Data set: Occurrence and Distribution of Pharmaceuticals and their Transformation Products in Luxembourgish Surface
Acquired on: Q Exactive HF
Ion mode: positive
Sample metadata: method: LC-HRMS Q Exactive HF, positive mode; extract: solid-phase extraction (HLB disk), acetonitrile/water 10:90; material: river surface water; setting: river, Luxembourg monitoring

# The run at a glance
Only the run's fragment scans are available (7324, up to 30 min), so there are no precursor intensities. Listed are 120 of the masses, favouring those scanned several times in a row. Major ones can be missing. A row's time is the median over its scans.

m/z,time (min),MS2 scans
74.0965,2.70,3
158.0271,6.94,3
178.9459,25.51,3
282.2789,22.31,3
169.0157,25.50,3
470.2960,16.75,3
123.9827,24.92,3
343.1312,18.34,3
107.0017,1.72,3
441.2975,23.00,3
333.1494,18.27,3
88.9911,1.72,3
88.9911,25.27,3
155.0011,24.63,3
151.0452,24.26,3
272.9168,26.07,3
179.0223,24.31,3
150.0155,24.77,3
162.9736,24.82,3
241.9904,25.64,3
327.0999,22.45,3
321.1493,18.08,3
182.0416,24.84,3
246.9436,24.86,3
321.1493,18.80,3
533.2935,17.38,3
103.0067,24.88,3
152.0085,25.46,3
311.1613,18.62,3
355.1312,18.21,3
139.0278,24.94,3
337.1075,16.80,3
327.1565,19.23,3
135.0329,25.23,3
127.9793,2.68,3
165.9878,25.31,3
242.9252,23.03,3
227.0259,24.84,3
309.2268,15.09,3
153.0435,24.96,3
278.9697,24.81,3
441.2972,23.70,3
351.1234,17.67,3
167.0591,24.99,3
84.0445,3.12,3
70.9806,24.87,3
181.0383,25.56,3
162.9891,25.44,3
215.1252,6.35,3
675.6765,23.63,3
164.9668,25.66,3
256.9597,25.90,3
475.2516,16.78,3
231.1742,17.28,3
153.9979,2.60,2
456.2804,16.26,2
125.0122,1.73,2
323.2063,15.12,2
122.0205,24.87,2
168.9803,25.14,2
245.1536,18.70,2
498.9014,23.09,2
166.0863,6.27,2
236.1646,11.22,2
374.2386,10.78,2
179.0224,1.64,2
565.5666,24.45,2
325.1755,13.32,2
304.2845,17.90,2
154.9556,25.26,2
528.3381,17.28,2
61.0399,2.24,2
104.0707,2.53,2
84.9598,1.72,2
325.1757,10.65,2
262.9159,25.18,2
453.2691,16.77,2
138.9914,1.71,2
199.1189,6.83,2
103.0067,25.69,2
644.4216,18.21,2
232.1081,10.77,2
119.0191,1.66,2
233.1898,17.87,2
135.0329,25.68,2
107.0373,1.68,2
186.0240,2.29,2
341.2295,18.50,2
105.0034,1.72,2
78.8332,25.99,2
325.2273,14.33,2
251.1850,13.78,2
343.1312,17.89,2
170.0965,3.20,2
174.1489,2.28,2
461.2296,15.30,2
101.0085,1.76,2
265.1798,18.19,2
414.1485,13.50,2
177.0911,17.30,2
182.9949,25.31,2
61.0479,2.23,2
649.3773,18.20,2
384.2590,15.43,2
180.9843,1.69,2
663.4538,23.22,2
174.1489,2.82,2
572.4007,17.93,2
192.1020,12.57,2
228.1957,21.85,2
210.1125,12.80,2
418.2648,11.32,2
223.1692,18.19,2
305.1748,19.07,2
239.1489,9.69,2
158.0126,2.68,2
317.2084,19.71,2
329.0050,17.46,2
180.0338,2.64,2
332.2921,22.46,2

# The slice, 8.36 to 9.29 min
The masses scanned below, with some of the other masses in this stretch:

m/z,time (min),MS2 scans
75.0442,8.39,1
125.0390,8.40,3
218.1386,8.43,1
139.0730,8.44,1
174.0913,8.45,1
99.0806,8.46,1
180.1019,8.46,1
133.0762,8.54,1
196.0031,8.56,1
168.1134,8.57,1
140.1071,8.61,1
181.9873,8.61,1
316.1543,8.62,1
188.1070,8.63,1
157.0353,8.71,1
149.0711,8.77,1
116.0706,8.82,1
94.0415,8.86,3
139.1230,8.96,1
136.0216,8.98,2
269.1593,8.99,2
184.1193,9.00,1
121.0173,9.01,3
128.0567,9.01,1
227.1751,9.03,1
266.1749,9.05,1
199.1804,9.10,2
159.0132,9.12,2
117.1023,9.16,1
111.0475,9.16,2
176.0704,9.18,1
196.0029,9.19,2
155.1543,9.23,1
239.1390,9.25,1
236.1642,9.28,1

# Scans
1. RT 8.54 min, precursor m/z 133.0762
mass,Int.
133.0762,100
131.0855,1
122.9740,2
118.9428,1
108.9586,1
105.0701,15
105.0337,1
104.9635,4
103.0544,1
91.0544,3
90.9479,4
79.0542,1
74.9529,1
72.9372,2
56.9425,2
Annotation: The ion is C8H9N2+.

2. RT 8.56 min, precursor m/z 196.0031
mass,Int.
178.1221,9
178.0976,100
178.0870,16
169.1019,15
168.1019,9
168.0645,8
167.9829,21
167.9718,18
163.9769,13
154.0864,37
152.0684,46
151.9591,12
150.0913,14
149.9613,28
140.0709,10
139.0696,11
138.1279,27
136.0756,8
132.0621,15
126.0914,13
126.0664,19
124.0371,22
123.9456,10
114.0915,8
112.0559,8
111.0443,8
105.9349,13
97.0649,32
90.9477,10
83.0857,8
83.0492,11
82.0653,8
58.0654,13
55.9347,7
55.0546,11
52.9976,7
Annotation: Reads as iron adduct ion (FeC4H12O5+). A better scan would help confirm this. Estimated probability 0.95.

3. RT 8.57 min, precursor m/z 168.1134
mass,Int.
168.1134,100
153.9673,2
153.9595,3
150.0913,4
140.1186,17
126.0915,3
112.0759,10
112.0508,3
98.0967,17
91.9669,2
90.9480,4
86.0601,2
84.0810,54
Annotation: Ion C8H14N3O+, likely [M+H]+ of C8H13N3O; structure open. Estimated probability 0.79.
Peaks: 84.0810 = C5H10N+; 86.0601 = C4H8NO+; 98.0967 = C6H12N+; 112.0508 = C4H6N3O+; 112.0759 = C6H10NO+; 126.0915 = C7H12NO+; 140.1186 = C7H14N3+; 168.1134 = C8H14N3O+ (precursor)

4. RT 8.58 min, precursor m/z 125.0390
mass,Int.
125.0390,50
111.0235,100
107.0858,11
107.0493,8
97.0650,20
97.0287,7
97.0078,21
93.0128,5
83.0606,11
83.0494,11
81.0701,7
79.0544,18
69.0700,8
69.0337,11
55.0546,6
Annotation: Neutral losses: C2H4 to 97.0078. No confident formula. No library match.

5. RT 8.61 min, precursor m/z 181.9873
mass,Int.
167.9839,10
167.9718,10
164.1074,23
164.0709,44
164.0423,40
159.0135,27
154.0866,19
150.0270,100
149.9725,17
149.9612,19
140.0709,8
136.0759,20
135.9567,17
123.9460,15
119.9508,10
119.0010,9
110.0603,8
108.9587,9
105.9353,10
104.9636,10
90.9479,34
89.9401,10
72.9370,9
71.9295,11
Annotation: Reads as inorganic or metal-containing ion. Estimated probability 0.80.

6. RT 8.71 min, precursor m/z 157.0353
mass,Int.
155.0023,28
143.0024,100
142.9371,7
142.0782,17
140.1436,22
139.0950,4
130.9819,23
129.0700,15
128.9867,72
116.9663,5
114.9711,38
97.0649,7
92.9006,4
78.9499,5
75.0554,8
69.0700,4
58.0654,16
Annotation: Best ion formula, uncertain: C4H13O2S2+. Another ion of the same compound would help confirm this.

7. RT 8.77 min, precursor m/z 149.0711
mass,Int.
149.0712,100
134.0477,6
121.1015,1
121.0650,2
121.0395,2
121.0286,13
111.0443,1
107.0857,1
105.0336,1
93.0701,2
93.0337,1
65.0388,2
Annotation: The ion is C8H9N2O+.

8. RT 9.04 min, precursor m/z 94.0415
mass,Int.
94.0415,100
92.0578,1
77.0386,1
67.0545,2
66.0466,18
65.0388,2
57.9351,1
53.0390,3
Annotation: Neutral losses: CO to 66.0466. Low-mass fragments fit 77.0386 C6H5+, 65.0388 C5H5+, 53.0390 C4H5+. No confident formula. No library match.

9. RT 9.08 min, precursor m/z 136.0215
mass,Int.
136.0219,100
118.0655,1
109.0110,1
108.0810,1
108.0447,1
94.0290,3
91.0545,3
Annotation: Best ion formula, uncertain: C7H6NS+.

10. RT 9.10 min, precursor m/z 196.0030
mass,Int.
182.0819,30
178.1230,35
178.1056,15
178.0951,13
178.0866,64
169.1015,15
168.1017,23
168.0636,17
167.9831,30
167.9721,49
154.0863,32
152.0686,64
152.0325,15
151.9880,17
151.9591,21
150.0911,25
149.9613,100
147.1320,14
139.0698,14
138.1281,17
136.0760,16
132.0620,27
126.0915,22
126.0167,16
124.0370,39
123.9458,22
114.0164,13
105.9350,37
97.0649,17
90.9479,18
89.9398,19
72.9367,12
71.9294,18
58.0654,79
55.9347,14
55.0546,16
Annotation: Reads as iron adduct ion (FeC4H12O5+). A better scan would help confirm this. Estimated probability 0.95.

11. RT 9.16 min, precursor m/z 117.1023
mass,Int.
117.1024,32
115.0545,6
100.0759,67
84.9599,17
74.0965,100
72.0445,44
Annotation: Likely 1,1-diethylurea, CCN(CC)C(N)=O (C5H12N2O, [M+H]+). Estimated probability 0.74. Class: Organic carbonic acids and derivatives.
Ranked candidates for C5H12N2O [M+H]+: 1,1-diethylurea, CCN(CC)C(N)=O, p=0.74; not listed, p=0.26
Peaks: 72.0445 = C3H6NO+; 74.0965 = C4H12N+; 100.0759 = C5H10NO+; 117.1024 = C5H13N2O+ (precursor)

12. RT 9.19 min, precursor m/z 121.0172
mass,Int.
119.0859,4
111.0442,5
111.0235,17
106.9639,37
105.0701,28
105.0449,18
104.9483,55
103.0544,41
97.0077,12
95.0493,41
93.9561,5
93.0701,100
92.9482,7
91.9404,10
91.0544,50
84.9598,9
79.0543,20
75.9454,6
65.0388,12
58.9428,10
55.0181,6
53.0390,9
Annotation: Low-mass fragments fit 55.0181 C3H3O+. No confident formula. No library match.

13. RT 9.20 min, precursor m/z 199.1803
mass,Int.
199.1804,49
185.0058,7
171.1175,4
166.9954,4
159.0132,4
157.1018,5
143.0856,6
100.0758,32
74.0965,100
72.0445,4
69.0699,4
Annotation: Tentatively 3-cyclohexyl-1,1-diethylurea, CCN(CC)C(=O)NC1CCCCC1 or a related isomer (C11H22N2O, [M+H]+). Estimated probability 0.50.
Ranked candidates for C11H22N2O [M+H]+: 3-cyclohexyl-1,1-diethylurea, CCN(CC)C(=O)NC1CCCCC1, p=0.28; not listed, p=0.72
Peaks: 69.0699 = C5H9+; 72.0445 = C3H6NO+; 74.0965 = C4H12N+; 100.0758 = C5H10NO+; 199.1804 = C11H23N2O+ (precursor)

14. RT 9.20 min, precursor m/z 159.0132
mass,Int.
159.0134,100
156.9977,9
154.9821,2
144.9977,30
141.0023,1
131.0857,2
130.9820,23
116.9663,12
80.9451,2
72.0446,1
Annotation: Neutral losses: C2H4 to 130.9820, C3H6 to 116.9663. No confident formula. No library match.

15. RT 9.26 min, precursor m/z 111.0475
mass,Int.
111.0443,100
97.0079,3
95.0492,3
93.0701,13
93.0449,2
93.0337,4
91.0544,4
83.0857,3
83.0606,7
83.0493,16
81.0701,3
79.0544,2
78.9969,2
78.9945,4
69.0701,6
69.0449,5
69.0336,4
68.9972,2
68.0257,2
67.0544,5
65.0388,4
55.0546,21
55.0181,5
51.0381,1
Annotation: No confident formula. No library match.

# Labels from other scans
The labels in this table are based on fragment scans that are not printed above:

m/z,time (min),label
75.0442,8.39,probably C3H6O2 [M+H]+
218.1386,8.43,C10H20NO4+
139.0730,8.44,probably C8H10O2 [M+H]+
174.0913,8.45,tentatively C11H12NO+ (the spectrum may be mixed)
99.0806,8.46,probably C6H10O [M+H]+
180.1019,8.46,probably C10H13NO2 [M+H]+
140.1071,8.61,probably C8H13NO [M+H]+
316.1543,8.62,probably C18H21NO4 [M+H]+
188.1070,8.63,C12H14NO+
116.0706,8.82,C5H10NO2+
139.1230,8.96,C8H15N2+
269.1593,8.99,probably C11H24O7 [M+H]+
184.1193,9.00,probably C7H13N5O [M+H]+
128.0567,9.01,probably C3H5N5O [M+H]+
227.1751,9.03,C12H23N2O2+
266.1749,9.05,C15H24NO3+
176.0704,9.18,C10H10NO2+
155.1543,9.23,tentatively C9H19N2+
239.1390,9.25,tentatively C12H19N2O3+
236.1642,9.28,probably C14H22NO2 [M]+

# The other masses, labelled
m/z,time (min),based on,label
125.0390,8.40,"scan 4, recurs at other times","no label (perhaps background, or a peak's tail)"
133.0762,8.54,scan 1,probably C8H9N2+
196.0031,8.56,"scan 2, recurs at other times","probably an iron adduct ion (perhaps background, or a peak's tail)"
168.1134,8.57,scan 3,probably C8H13N3O [M+H]+
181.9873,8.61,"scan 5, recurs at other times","probably an inorganic or metal-containing ion (perhaps background, or a peak's tail)"
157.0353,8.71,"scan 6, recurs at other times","tentatively C4H13O2S2+ (perhaps background, or a peak's tail)"
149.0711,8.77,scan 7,probably C8H9N2O+
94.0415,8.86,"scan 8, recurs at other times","no label (perhaps background, or a peak's tail)"
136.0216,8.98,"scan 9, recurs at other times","tentatively C7H6NS+ (perhaps background, or a peak's tail)"
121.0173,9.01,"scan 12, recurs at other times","no label (perhaps background, or a peak's tail)"
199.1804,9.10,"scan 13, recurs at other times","tentatively 3-cyclohexyl-1,1-diethylurea or an isomer, C11H22N2O [M+H]+ (perhaps background, or a peak's tail)"
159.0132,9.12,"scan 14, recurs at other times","no label (perhaps background, or a peak's tail)"
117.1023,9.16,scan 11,"likely 1,1-diethylurea, C5H12N2O [M+H]+, usually a lab contaminant"
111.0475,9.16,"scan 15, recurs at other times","no label (perhaps background, or a peak's tail)"
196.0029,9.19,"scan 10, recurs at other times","probably an iron adduct ion (perhaps background, or a peak's tail)"